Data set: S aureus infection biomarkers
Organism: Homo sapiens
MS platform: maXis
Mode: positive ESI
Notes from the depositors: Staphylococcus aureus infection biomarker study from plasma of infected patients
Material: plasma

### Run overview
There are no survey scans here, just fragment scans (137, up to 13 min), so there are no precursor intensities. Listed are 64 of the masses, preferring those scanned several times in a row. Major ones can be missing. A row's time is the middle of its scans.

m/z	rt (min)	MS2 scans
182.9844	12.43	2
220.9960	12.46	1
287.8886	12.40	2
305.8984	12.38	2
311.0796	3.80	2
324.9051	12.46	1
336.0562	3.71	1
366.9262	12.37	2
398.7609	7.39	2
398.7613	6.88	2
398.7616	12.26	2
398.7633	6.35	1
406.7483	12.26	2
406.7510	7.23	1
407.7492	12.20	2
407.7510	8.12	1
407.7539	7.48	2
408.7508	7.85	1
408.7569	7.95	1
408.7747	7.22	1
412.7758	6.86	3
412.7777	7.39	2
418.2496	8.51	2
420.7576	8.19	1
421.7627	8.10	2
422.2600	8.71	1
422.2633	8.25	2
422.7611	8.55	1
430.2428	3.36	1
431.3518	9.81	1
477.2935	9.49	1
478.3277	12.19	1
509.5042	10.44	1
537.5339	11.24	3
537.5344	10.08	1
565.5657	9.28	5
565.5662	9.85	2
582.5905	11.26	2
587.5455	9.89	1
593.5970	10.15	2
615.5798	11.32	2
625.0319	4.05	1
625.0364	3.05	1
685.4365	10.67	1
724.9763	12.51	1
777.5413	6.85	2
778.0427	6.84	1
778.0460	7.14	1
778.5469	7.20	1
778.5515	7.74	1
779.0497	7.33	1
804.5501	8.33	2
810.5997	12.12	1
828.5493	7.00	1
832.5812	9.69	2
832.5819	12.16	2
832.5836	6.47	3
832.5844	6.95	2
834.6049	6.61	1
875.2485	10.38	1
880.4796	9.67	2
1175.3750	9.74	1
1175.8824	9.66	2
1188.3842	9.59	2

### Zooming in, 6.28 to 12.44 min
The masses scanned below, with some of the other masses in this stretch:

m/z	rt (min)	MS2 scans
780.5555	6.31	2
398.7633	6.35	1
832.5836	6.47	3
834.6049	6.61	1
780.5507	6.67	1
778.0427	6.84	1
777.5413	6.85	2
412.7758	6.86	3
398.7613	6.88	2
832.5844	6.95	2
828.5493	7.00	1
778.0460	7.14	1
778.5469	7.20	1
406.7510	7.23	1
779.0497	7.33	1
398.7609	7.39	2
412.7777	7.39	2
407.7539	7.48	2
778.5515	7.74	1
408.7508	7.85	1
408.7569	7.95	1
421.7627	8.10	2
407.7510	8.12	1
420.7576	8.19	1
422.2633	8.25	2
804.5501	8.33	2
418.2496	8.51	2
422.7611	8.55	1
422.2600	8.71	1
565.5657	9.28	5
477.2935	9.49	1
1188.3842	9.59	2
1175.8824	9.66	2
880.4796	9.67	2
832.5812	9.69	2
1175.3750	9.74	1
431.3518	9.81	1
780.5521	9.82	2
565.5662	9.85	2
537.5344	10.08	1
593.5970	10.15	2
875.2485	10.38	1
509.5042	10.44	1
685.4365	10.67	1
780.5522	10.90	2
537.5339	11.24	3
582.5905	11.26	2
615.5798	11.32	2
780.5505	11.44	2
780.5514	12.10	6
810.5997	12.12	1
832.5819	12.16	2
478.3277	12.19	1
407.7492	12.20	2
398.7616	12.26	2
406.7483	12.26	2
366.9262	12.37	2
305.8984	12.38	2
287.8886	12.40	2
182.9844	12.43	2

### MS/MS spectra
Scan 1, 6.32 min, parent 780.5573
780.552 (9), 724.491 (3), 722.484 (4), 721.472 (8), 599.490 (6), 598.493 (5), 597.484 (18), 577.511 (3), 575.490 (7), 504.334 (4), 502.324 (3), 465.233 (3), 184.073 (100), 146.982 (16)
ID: Ion formula probably C42H80NNaO8P+. (p = 0.62). Class: Glycerophospholipids.
Fragment ions: 146.982: C2H5NaO4P+; 721.472: C39H71NaO8P+ loss of C3H9N; 780.552: C42H80NNaO8P+ (precursor)

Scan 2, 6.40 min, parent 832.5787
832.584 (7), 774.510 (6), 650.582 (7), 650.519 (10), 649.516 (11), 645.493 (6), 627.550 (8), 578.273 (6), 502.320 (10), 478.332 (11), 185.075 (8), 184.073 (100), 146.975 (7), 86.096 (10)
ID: C48H83NO8P+; most likely C48H82NO8P as [M+H]+. No structure assigned. (p = 0.74).
Fragment ions: 86.096: C5H12N+; 650.519: C39H73NO4P+ loss of C9H10O4; 774.510: C44H73NO8P+ loss of C4H10; 832.584: C48H83NO8P+ (precursor)

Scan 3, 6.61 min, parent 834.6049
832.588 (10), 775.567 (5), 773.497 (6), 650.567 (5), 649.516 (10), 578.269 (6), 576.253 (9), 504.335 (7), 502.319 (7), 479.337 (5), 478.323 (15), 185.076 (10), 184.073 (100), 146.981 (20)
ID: C48H85NO8P+; most likely C48H84NO8P as [M+H]+. No structure assigned. (p = 0.74). Class: Glycerophospholipids.
Fragment ions: 478.323: C24H49NO6P+; 775.567: C46H80O7P+ loss of C2H5NO

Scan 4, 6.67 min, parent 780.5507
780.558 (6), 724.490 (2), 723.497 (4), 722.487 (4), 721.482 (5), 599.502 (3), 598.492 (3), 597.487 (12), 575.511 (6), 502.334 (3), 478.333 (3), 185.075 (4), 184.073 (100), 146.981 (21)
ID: Ion formula probably C42H80NNaO8P+. (p = 0.62). Class: Glycerophospholipids.
Fragment ions: 146.981: C2H5NaO4P+; 721.482: C39H71NaO8P+ loss of C3H9N; 723.497: C39H73NaO8P+ loss of C3H7N

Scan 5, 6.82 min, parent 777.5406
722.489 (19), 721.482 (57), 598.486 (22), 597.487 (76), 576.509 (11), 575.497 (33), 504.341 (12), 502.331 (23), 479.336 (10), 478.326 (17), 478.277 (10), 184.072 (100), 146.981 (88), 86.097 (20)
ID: Low-mass fragments fit 86.097 C5H12N+.

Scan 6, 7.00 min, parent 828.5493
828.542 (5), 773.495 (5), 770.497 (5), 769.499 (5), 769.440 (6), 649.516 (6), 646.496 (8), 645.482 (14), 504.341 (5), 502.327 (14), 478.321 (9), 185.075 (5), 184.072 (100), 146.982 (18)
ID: Likely the lipid PC 40:9 (C48H78NO8P, [M+H]+). (p = 0.74).
Fragment ions: 146.982: C4H4O4P+; 828.542: C48H79NO8P+ (precursor)

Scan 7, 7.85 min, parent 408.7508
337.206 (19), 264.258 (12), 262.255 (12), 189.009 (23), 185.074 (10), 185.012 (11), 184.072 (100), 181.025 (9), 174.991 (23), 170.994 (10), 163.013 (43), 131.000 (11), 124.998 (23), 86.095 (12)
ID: Low-mass fragments fit 86.095 C5H12N+.

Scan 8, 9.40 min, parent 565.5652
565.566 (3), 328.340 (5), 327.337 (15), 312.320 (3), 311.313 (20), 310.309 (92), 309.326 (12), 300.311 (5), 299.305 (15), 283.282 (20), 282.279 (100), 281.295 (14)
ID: [M+H]+ of C36H72N2O2; probably N-[2-(hexadecanoylamino)ethyl]octadecanamide, CCCCCCCCCCCCCCCCCC(=O)NCCNC(=O)CCCCCCCCCCCCCCC or a near isomer. (p = 0.73). Class: Fatty Acyls.
Fragment ions: 281.295: C18H37N2+; 282.279: C18H36NO+; 299.305: C18H39N2O+; 309.326: C20H41N2+; 310.309: C20H40NO+; 327.337: C20H43N2O+; 565.566: C36H73N2O2+ (precursor)

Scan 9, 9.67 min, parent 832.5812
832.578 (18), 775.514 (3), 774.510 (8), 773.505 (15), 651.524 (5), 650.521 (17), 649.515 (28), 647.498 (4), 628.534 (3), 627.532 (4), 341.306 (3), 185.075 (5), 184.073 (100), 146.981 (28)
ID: Ion formula probably C46H84NNaO8P+. (p = 0.61). Class: Glycerophospholipids.
Fragment ions: 146.981: C2H5NaO4P+; 773.505: C43H75NaO8P+ loss of C3H9N; 832.578: C46H84NNaO8P+ (precursor)

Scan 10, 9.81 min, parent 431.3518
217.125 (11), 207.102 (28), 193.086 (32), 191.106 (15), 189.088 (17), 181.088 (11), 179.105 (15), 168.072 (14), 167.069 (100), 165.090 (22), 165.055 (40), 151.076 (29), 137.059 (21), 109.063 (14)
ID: Ion formula probably C28H47O3+. A better scan would help confirm this. (p = 0.70).
Fragment ions: 109.063: C7H9O+; 137.059: C8H9O2+; 151.076: C9H11O2+; 165.055: C9H9O3+; 165.090: C10H13O2+; 167.069: C9H11O3+; 179.105: C11H15O2+; 191.106: C12H15O2+; 193.086: C11H13O3+; 207.102: C12H15O3+
Ranked candidates for C28H46O3 [M+H]+: 0.07 CC1=C(C)C2=C(CCC(C)(CCCC(C)CCCC(C)CCCC(C)C)O2)C(=O)C1=O; 0.04 CC(=CCC1=C(O)C(C)=C(C)C(=O)C1=O)CCCC(C)CCCC(C)CCCC(C)C; 0.03 Cc1c(O)cc2c(c1C)OC(C)(CCCC(C)CCCC(C)CCCC(C)C)CC2=O; 0.86 none of these

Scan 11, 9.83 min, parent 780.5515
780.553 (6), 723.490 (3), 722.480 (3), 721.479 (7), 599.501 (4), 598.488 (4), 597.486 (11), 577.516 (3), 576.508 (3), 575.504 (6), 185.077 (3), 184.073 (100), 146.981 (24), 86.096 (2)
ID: Ion formula probably C42H80NNaO8P+. (p = 0.62). Class: Glycerophospholipids.
Fragment ions: 146.981: C2H5NaO4P+; 721.479: C39H71NaO8P+ loss of C3H9N; 780.553: C42H80NNaO8P+ (precursor)

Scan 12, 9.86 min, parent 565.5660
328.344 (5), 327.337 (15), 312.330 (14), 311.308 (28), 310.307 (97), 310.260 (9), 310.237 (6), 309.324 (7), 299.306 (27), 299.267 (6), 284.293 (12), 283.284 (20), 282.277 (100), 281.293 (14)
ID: [M+H]+ of C36H72N2O2; probably N-[2-(hexadecanoylamino)ethyl]octadecanamide, CCCCCCCCCCCCCCCCCC(=O)NCCNC(=O)CCCCCCCCCCCCCCC or a near isomer. (p = 0.72).
Fragment ions: 281.293: C18H37N2+; 282.277: C18H36NO+; 284.293: C18H38NO+; 299.267: C17H35N2O2+; 299.306: C18H39N2O+; 309.324: C20H41N2+; 310.307: C20H40NO+; 327.337: C20H43N2O+

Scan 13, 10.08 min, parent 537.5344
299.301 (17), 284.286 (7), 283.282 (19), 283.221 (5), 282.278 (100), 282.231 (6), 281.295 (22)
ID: [M+H]+ of C34H68N2O2; a weak lead is N-[2-(hexadecanoylamino)ethyl]hexadecanamide, CCCCCCCCCCCCCCCC(=O)NCCNC(=O)CCCCCCCCCCCCCCC or something close to it. (p = 0.68).
Fragment ions: 281.295: C18H37N2+; 282.278: C18H36NO+

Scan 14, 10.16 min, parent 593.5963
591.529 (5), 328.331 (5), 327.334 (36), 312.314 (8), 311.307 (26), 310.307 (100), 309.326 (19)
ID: [M+H]+ of C38H76N2O2; a weak lead is CCCCCCCCCCCCCCCCCC(=O)NCCNC(=O)CCCCCCCCCCCCCCCCC or something close to it. (p = 0.52). Class: Fatty Acyls.
Fragment ions: 309.326: C20H41N2+; 310.307: C20H40NO+; 327.334: C20H43N2O+
Ranked candidates for C38H76N2O2 [M+H]+: 0.44 CCCCCCCCCCCCCCCCCC(=O)NCCNC(=O)CCCCCCCCCCCCCCCCC; 0.56 none of these

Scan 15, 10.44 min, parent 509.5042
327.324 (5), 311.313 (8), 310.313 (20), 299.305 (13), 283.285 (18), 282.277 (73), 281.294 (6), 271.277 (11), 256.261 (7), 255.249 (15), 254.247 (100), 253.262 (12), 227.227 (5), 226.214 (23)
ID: [M+H]+ of C32H64N2O2; a weak lead is N-[2-(tetradecanoylamino)ethyl]hexadecanamide, CCCCCCCCCCCCCCCC(=O)NCCNC(=O)CCCCCCCCCCCCC or something close to it. (p = 0.50). Class: Fatty Acyls.
Fragment ions: 226.214: C14H28NO+; 253.262: C16H33N2+; 254.247: C16H32NO+; 256.261: C16H34NO+; 281.294: C18H37N2+; 282.277: C18H36NO+; 299.305: C18H39N2O+; 327.324: C21H43O2+ loss of C11H22N2

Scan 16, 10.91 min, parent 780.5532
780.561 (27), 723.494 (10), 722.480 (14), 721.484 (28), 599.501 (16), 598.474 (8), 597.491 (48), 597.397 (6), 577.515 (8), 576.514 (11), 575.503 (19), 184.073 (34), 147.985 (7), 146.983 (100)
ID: Tentatively the lipid PC 36:5 (C44H78NO8P, [M+H]+). (p = 0.57).
Fragment ions: 146.983: C4H4O4P+; 575.503: C37H67O4+; 577.515: C37H69O4+; 599.501: C39H67O4+ loss of C5H12NO4P; 721.484: C41H70O8P+ loss of C3H9N; 722.480: C40H69NO8P+ loss of C4H10; 723.494: C41H72O8P+ loss of C3H7N

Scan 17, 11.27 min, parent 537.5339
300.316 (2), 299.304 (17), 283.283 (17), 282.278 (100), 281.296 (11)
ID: [M+H]+ of C34H68N2O2; a weak lead is N-[2-(hexadecanoylamino)ethyl]hexadecanamide, CCCCCCCCCCCCCCCC(=O)NCCNC(=O)CCCCCCCCCCCCCCC or something close to it. (p = 0.68). Class: Fatty Acyls.
Fragment ions: 281.296: C18H37N2+; 282.278: C18H36NO+; 299.304: C18H39N2O+

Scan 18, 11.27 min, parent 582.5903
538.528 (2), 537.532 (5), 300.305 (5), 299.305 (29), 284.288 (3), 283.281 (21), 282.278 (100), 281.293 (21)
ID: Ion formula probably C36H76N3O2+. (p = 0.51).
Fragment ions: 281.293: C18H37N2+; 282.278: C18H36NO+; 299.305: C18H39N2O+; 537.532: C34H69N2O2+ loss of C2H7N
Ranked candidates for C36H72N2O2 [M+NH4]+: 0.43 N-[2-(hexadecanoylamino)ethyl]octadecanamide, CCCCCCCCCCCCCCCCCC(=O)NCCNC(=O)CCCCCCCCCCCCCCC; 0.57 none of these

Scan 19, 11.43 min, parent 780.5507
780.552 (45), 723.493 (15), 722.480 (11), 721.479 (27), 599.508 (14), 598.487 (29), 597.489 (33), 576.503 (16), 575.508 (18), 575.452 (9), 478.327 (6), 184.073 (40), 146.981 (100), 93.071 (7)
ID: Ion formula probably C44H79NO8P+. (p = 0.58). Class: Glycerophospholipids.
Fragment ions: 93.071: C7H9+; 478.327: C24H49NO6P+; 597.489: C39H65O4+ loss of C5H14NO4P; 721.479: C41H70O8P+ loss of C3H9N; 723.493: C41H72O8P+ loss of C3H7N; 780.552: C44H79NO8P+ (precursor)

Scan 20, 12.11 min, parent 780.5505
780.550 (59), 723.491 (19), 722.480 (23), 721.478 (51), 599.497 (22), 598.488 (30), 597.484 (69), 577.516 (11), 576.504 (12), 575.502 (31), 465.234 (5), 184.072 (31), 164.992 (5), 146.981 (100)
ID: C42H80NNaO8P+; most likely C42H80NO8P as [M+Na]+. No structure assigned. (p = 0.74). Class: Glycerophospholipids.
Fragment ions: 146.981: C2H5NaO4P+; 164.992: C2H7NaO5P+; 465.234: C23H39NaO6P+; 721.478: C39H71NaO8P+ loss of C3H9N; 723.491: C39H73NaO8P+ loss of C3H7N; 780.550: C42H80NNaO8P+ (precursor)

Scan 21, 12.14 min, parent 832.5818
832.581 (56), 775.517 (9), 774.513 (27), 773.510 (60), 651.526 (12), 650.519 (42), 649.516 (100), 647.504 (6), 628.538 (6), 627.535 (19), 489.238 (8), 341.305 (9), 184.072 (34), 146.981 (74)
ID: Ion formula probably C46H84NNaO8P+. (p = 0.61).
Fragment ions: 146.981: C2H5NaO4P+; 341.305: C21H41O3+; 489.238: C25H39NaO6P+; 773.510: C43H75NaO8P+ loss of C3H9N

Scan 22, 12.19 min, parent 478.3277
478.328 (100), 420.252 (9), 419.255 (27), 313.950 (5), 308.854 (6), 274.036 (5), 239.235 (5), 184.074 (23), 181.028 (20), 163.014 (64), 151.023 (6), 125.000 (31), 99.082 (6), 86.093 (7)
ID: C24H49NO6P+; most likely C24H48NO6P as [M+H]+. No structure assigned. (p = 0.76). Class: Glycerophospholipids.
Fragment ions: 125.000: C2H6O4P+; 163.014: C5H8O4P+; 239.235: C16H31O+; 419.255: C21H40O6P+ loss of C3H9N; 420.252: C20H39NO6P+ loss of C4H10; 478.328: C24H49NO6P+ (precursor)

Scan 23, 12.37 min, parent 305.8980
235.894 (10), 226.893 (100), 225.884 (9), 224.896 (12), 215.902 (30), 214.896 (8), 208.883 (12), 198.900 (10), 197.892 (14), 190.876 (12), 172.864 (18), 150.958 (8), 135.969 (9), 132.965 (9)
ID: Reads as inorganic or metal-containing ion. (p = 0.80)

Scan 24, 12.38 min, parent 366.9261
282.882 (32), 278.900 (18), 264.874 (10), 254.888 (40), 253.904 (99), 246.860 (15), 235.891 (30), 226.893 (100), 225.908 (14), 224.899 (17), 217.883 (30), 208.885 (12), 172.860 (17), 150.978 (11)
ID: Reads as inorganic or metal-containing ion. (p = 0.80)

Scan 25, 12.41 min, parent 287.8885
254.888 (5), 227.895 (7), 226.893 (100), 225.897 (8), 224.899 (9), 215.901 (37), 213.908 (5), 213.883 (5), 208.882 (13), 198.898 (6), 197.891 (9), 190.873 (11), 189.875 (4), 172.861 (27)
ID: Reads as inorganic or metal-containing ion. (p = 0.80)

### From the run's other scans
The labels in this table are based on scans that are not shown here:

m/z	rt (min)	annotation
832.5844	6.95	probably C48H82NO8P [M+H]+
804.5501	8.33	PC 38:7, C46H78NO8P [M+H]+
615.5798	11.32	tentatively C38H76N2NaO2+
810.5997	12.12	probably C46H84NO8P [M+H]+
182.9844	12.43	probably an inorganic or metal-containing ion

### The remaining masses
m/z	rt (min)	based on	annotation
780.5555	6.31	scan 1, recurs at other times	tentatively C42H80NNaO8P+ (perhaps background, or a peak's tail)
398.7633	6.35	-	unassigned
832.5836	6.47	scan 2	probably C48H82NO8P [M+H]+
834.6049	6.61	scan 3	probably C48H84NO8P [M+H]+
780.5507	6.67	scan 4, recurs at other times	tentatively C42H80NNaO8P+ (perhaps background, or a peak's tail)
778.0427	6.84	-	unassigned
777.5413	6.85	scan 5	unassigned
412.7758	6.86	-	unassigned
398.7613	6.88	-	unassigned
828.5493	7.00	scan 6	likely PC 40:9, C48H78NO8P [M+H]+
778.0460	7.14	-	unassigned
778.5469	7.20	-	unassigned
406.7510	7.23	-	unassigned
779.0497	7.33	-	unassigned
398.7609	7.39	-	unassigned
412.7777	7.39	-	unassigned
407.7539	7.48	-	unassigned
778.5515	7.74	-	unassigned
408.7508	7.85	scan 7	unassigned
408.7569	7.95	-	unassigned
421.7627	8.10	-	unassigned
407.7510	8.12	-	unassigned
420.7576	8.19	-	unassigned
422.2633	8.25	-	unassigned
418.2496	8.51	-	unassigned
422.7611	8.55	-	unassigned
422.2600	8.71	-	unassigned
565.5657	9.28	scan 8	likely N-[2-(hexadecanoylamino)ethyl]octadecanamide or an isomer, C36H72N2O2 [M+H]+, usually a lab contaminant
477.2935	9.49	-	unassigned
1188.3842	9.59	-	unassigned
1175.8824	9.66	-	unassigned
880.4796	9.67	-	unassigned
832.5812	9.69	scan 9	tentatively C46H84NNaO8P+
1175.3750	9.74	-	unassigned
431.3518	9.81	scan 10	tentatively C28H47O3+
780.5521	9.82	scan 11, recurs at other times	tentatively C42H80NNaO8P+ (perhaps background, or a peak's tail)
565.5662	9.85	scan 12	likely N-[2-(hexadecanoylamino)ethyl]octadecanamide or an isomer, C36H72N2O2 [M+H]+, usually a lab contaminant
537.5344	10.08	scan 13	tentatively N-[2-(hexadecanoylamino)ethyl]hexadecanamide or an isomer, C34H68N2O2 [M+H]+, usually a lab contaminant
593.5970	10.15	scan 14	tentatively CCCCCCCCCCCCCCCCCC(=O)NCCNC(=O)CCCCCCCCCCCCCCCCC or an isomer, C38H76N2O2 [M+H]+, usually a lab contaminant
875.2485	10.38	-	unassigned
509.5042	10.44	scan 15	tentatively N-[2-(tetradecanoylamino)ethyl]hexadecanamide or an isomer, C32H64N2O2 [M+H]+, usually a lab contaminant
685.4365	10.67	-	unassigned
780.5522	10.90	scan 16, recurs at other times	tentatively PC 36:5, C44H78NO8P [M+H]+ (perhaps background, or a peak's tail)
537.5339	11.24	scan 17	tentatively N-[2-(hexadecanoylamino)ethyl]hexadecanamide or an isomer, C34H68N2O2 [M+H]+, usually a lab contaminant
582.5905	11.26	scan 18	tentatively C36H76N3O2+
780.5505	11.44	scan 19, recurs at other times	tentatively C44H79NO8P+ (perhaps background, or a peak's tail)
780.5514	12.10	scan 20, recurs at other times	probably C42H80NO8P [M+Na]+ (perhaps background, or a peak's tail)
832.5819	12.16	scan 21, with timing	probably [M+Na]+ of the molecule that gives 810.5997 (C46H84NO8P)
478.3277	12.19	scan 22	probably C24H48NO6P [M+H]+
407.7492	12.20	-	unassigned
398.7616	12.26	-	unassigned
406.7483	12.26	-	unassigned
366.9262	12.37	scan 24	probably an inorganic or metal-containing ion
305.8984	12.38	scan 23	probably an inorganic or metal-containing ion
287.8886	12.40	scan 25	probably an inorganic or metal-containing ion

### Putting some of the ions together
- At 12.12 min, 2 masses probably come from one molecule, C46H84NO8P: 810.5997 [M+H]+ and 832.5819 [M+Na]+.